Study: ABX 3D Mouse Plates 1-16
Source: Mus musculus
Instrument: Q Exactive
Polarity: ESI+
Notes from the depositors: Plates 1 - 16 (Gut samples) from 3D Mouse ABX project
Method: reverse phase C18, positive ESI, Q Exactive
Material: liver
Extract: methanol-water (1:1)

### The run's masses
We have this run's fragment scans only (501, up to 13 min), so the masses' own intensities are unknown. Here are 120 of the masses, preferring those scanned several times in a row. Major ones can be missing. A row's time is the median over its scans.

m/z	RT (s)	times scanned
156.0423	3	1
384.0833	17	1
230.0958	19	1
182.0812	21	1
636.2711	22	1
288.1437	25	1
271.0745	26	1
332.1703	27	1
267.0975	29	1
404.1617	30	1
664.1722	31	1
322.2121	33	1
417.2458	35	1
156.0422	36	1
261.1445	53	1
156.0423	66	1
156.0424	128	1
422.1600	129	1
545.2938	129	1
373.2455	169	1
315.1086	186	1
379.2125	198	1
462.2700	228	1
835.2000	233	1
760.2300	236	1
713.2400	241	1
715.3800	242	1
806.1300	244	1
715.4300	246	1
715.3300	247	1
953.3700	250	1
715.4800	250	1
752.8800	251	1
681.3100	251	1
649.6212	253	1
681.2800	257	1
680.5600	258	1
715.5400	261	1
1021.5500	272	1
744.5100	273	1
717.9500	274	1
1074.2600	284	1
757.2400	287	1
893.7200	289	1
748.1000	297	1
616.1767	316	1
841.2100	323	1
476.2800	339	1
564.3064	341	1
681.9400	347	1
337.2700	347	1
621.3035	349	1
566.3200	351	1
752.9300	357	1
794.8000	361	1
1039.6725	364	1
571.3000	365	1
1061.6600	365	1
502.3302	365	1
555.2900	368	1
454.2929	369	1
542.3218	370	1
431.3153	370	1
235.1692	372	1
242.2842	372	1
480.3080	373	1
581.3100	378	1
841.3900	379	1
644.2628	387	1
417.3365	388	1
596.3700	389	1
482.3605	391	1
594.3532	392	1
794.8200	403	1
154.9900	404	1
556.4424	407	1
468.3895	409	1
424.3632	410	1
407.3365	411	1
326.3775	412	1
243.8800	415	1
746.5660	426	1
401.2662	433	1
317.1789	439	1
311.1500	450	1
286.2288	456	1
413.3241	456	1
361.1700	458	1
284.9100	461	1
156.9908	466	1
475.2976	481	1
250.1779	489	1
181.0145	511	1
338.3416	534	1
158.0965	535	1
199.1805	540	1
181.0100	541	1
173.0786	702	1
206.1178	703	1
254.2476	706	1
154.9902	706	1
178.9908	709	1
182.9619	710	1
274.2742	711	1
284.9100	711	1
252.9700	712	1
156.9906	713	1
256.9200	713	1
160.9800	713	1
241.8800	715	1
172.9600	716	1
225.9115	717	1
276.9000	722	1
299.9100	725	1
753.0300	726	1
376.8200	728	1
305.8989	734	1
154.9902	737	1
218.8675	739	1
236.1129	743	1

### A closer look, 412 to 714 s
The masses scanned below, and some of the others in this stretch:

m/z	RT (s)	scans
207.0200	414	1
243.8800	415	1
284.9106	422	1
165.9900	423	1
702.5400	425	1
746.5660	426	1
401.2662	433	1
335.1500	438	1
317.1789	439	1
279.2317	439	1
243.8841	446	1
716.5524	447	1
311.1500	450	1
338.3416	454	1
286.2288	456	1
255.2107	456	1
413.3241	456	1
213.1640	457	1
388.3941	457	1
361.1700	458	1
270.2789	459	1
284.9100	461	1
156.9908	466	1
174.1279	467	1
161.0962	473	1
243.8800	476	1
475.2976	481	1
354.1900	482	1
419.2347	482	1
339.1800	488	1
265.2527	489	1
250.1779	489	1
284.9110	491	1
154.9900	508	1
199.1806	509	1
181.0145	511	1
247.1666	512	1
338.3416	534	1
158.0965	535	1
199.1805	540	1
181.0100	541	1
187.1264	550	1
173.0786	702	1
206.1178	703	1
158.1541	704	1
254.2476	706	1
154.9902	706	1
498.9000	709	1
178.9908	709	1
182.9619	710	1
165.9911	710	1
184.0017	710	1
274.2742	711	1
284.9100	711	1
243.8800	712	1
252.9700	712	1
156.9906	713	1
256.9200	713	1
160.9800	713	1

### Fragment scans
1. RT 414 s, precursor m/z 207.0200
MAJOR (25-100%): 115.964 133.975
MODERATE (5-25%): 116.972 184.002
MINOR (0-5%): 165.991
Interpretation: Likely inorganic or metal-containing ion. This scan alone may not settle the call. (p = 0.78)

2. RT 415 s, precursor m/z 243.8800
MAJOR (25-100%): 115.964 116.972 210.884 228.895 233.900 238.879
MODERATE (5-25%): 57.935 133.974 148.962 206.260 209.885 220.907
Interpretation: Likely inorganic or metal-containing ion. (p = 0.80)

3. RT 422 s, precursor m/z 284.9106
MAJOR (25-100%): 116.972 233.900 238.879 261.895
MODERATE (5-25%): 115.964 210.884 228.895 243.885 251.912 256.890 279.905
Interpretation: Likely inorganic or metal-containing ion. (p = 0.80)

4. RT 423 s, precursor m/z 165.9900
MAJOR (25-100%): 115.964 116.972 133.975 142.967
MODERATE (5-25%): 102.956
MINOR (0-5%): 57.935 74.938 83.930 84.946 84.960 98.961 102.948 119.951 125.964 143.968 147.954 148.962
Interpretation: Likely inorganic or metal-containing ion. (p = 0.80)

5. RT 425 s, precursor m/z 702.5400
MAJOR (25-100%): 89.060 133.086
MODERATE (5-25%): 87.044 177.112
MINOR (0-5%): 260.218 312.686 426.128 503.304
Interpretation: C35H76NO12+; most likely C35H72O12 as [M+NH4]+. No structure assigned. (p = 0.86).
Ranked candidates for C35H72O12 [M+NH4]+:
- CCCCCCCCCCCCCOCCOCCOCCOCCOCCOCCOCCOCCOCCOCCOCCO (46%)
- CC(C)CCCCCCCCCCOCCOCCOCCOCCOCCOCCOCCOCCOCCOCCOCCO (4%)
- other (50%)
Peak formulas, by exact mass:
- m/z 87.044 C4H7O2+
- m/z 89.060 C4H9O2+
- m/z 133.086 C6H13O3+
- m/z 177.112 C8H17O4+

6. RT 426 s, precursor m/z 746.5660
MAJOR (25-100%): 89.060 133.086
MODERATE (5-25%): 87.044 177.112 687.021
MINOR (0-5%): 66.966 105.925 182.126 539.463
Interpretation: C37H80NO13+; most likely C37H76O13 as [M+NH4]+. No structure assigned. (p = 0.88). Likely class: Organooxygen compounds.
Ranked candidates for C37H76O13 [M+NH4]+:
- CCCCCCCCCCCCCOCCOCCOCCOCCOCCOCCOCCOCCOCCOCCOCCOCCO (46%)
- CC(C)CCCCCCCCCCOCCOCCOCCOCCOCCOCCOCCOCCOCCOCCOCCOCCO (4%)
- other (50%)
Peak formulas, by exact mass:
- m/z 87.044 C4H7O2+
- m/z 89.060 C4H9O2+
- m/z 133.086 C6H13O3+
- m/z 177.112 C8H17O4+

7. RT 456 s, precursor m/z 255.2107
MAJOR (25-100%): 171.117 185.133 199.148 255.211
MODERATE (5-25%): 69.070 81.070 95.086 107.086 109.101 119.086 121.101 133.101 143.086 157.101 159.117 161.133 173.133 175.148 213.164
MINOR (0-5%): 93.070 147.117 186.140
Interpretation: The ion is C19H27+. (p = 0.99).
Peak formulas, by exact mass:
- m/z 69.070 C5H9+ loss of C14H18
- m/z 81.070 C6H9+ loss of C13H18
- m/z 93.070 C7H9+ loss of C12H18
- m/z 95.086 C7H11+ loss of C12H16
- m/z 107.086 C8H11+ loss of C11H16
- m/z 109.101 C8H13+ loss of C11H14
- m/z 119.086 C9H11+ loss of C10H16
- m/z 121.101 C9H13+ loss of C10H14
- m/z 133.101 C10H13+ loss of C9H14
- m/z 143.086 C11H11+ loss of C8H16
- m/z 147.117 C11H15+ loss of C8H12
- m/z 157.101 C12H13+ loss of C7H14
- m/z 159.117 C12H15+ loss of C7H12
- m/z 161.133 C12H17+ loss of C7H10
- m/z 171.117 C13H15+ loss of C6H12
- m/z 173.133 C13H17+ loss of C6H10
- m/z 175.148 C13H19+ loss of C6H8
- m/z 185.133 C14H17+ loss of C5H10
- m/z 186.140 C14H18+•
- m/z 199.148 C15H19+ loss of C4H8
- m/z 213.164 C16H21+ loss of C3H6
- m/z 255.211 C19H27+ precursor

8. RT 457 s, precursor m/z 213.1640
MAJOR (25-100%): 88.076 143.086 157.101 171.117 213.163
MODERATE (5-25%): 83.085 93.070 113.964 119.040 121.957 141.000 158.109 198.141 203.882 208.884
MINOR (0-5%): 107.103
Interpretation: The ion is C16H21+. (p = 0.99).
Peak formulas, by exact mass:
- m/z 83.085 C6H11+ loss of C10H10
- m/z 93.070 C7H9+ loss of C9H12
- m/z 143.086 C11H11+ loss of C5H10
- m/z 157.101 C12H13+ loss of C4H8
- m/z 158.109 C12H14+•
- m/z 171.117 C13H15+ loss of C3H6
- m/z 198.141 C15H18+•
- m/z 213.163 C16H21+ precursor

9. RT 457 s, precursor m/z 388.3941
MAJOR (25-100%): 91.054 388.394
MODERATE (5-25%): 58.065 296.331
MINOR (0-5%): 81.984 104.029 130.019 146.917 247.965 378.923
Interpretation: N-Benzyldimethylstearyl ammonium, CCCCCCCCCCCCCCCCCC[N+](C)(C)Cc1ccccc1 or a close isomer (C27H50N, [M]+). (p = 0.95).
Peak formulas, by exact mass:
- m/z 58.065 C3H8N+
- m/z 91.054 C7H7+
- m/z 296.331 C20H42N+ loss of C7H8
- m/z 388.394 C27H50N+ precursor

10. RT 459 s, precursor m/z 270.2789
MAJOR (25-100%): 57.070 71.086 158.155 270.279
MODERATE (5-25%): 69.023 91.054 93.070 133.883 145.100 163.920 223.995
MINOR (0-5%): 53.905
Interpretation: C17H36NO+; most likely C17H35NO as [M+H]+. No structure assigned. (p = 0.94).
Ranked candidates for C17H35NO [M+H]+:
- N,N-bis(2-ethylhexyl)formamide, CCCCC(CC)CN(C=O)CC(CC)CCCC (28%)
- N,N-dioctylformamide, CCCCCCCCN(C=O)CCCCCCCC (6%)
- N-octylnonanamide, CCCCCCCCNC(=O)CCCCCCCC (4%)
- other (62%)
Peak formulas, by exact mass:
- m/z 57.070 C4H9+
- m/z 71.086 C5H11+ loss of C12H25NO
- m/z 93.070 C7H9+
- m/z 158.155 C9H20NO+ loss of C8H16
- m/z 270.279 C17H36NO+ precursor

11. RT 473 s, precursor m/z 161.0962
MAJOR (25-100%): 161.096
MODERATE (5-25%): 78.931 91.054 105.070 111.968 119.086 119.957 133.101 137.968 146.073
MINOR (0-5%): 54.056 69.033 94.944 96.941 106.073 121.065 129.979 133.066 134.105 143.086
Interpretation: The ion is C11H13O+. (p = 0.99).
Peak formulas, by exact mass:
- m/z 91.054 C7H7+ loss of C4H6O
- m/z 105.070 C8H9+ loss of C3H4O
- m/z 119.086 C9H11+ loss of C2H2O
- m/z 121.065 C8H9O+ loss of C3H4
- m/z 133.066 C9H9O+ loss of C2H4
- m/z 133.101 C10H13+ loss of CO
- m/z 143.086 C11H11+ loss of H2O
- m/z 146.073 C10H10O+•
- m/z 161.096 C11H13O+ precursor

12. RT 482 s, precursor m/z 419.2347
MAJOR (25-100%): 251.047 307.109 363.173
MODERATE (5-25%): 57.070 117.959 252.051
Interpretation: The ion is C24H36O4P+. (p = 0.99). Likely class: Organic phosphoric acids and derivatives. May be an in-source fragment.
Peak formulas, by exact mass:
- m/z 57.070 C4H9+
- m/z 251.047 C12H12O4P+ loss of C12H24
- m/z 307.109 C16H20O4P+ loss of C8H16
- m/z 363.173 C20H28O4P+ loss of C4H8

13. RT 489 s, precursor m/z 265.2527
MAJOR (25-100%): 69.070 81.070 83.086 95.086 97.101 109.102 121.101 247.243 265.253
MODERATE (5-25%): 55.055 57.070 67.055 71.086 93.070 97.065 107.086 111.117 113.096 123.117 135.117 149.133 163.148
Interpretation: FA 18:1, C18H34O2, [M+H-H2O]+ (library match).
Peak formulas, by exact mass:
- m/z 55.055 C4H7+
- m/z 57.070 C4H9+
- m/z 67.055 C5H7+ loss of C13H26O
- m/z 69.070 C5H9+ loss of C13H24O
- m/z 71.086 C5H11+ loss of C13H22O
- m/z 81.070 C6H9+ loss of C12H24O
- m/z 83.086 C6H11+ loss of C12H22O
- m/z 93.070 C7H9+ loss of C11H24O
- m/z 95.086 C7H11+ loss of C11H22O
- m/z 97.065 C6H9O+ loss of C12H24
- m/z 97.101 C7H13+ loss of C11H20O
- m/z 107.086 C8H11+ loss of C10H22O
- m/z 109.102 C8H13+ loss of C10H20O
- m/z 111.117 C8H15+ loss of C10H18O
- m/z 121.101 C9H13+ loss of C9H20O
- m/z 123.117 C9H15+ loss of C9H18O
- m/z 135.117 C10H15+ loss of C8H18O
- m/z 149.133 C11H17+ loss of C7H16O
- m/z 163.148 C12H19+ loss of C6H14O
- m/z 247.243 C18H31+ loss of H2O
- m/z 265.253 C18H33O+ precursor

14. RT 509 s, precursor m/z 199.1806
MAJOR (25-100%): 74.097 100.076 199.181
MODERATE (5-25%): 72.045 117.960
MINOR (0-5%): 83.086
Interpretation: C11H23N2O+; most likely C11H22N2O as [M+H]+. No structure assigned. (p = 0.96).
Ranked candidates for C11H22N2O [M+H]+:
- 3-cyclohexyl-1,1-diethylurea, CCN(CC)C(=O)NC1CCCCC1 (20%)
- other (80%)
Peak formulas, by exact mass:
- m/z 72.045 C3H6NO+ loss of C8H17N
- m/z 74.097 C4H12N+ loss of C7H11NO
- m/z 100.076 C5H10NO+ loss of C6H13N
- m/z 199.181 C11H23N2O+ precursor

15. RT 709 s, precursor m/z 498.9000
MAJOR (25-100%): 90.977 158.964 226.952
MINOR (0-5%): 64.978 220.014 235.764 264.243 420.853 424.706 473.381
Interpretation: Likely salt cluster ion. (p = 0.96)

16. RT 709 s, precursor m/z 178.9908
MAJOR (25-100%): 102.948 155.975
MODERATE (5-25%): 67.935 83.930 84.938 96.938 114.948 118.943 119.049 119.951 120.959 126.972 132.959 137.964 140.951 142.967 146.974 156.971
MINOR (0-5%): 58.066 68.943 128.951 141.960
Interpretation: Likely inorganic or metal-containing ion. (p = 0.80)

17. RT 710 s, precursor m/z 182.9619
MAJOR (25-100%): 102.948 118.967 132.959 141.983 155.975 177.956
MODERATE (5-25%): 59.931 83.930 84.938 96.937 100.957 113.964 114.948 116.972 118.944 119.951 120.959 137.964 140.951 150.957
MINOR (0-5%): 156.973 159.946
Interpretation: Likely inorganic or metal-containing ion. (p = 0.80)

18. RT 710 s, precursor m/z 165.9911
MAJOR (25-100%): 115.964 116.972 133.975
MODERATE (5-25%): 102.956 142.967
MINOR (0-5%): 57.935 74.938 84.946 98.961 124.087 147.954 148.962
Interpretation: Likely inorganic or metal-containing ion. (p = 0.80)

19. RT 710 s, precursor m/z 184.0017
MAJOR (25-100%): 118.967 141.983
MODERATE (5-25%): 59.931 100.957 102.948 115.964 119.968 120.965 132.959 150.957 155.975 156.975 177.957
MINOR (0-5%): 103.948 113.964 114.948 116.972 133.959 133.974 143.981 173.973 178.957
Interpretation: Likely inorganic or metal-containing ion. (p = 0.80)

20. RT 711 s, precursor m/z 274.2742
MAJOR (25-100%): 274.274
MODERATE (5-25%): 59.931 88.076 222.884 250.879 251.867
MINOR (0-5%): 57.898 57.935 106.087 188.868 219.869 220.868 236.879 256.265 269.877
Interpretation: The ion is C16H36NO2+.

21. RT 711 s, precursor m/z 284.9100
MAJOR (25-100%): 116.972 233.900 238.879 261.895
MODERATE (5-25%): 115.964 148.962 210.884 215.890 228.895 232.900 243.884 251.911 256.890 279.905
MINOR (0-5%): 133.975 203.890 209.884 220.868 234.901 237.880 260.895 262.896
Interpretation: Likely inorganic or metal-containing ion. (p = 0.80)

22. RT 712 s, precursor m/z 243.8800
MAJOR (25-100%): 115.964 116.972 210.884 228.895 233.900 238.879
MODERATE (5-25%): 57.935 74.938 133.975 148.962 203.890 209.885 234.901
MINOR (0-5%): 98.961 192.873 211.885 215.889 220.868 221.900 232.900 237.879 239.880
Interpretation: Likely inorganic or metal-containing ion. (p = 0.80)

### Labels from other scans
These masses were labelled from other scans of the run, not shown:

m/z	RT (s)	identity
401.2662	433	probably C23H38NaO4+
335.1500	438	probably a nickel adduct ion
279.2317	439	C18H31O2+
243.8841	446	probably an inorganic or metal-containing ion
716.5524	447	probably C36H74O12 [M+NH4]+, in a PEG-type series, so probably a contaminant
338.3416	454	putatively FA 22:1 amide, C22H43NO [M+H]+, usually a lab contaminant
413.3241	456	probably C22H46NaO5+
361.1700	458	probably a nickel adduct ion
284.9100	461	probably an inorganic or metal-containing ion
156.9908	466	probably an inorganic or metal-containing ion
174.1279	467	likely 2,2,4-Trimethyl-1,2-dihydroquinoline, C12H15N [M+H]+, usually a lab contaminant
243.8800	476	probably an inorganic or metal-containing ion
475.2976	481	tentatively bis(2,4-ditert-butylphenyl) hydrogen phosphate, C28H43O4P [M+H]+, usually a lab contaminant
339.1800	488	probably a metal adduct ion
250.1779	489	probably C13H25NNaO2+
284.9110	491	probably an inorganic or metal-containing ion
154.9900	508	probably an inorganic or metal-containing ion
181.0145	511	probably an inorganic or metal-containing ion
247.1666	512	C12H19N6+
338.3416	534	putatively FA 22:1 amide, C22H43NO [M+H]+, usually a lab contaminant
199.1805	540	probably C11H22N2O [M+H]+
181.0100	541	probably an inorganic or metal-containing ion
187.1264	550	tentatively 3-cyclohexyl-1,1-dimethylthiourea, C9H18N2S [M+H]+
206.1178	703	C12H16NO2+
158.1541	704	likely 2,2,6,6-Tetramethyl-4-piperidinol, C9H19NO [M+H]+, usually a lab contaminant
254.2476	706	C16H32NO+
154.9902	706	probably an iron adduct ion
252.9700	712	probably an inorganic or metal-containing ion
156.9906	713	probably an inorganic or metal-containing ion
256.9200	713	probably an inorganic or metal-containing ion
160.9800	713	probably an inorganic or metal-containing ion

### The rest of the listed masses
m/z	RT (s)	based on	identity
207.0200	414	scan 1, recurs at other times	probably an inorganic or metal-containing ion (perhaps background, or a peak's tail)
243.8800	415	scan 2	probably an inorganic or metal-containing ion
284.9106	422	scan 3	probably an inorganic or metal-containing ion
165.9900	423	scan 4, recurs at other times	probably an inorganic or metal-containing ion (perhaps background, or a peak's tail)
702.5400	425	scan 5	probably C35H72O12 [M+NH4]+
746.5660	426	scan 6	probably C37H76O13 [M+NH4]+
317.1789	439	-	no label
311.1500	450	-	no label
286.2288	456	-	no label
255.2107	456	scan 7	C19H27+
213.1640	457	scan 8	C16H21+
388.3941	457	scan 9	N-Benzyldimethylstearyl ammonium or an isomer, C27H50N [M]+, usually a lab contaminant
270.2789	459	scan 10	probably C17H35NO [M+H]+
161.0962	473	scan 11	C11H13O+
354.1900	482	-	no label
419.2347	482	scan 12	C24H36O4P+
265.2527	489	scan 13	putatively FA 18:1, C18H34O2 [M+H-H2O]+
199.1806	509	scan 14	probably C11H22N2O [M+H]+
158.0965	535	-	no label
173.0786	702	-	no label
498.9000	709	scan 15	probably a salt cluster ion
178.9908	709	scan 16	probably an inorganic or metal-containing ion
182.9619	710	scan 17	probably an inorganic or metal-containing ion
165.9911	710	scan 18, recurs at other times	probably an inorganic or metal-containing ion (perhaps background, or a peak's tail)
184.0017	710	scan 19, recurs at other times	probably an inorganic or metal-containing ion (perhaps background, or a peak's tail)
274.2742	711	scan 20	probably C16H36NO2+
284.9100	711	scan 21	probably an inorganic or metal-containing ion
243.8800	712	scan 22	probably an inorganic or metal-containing ion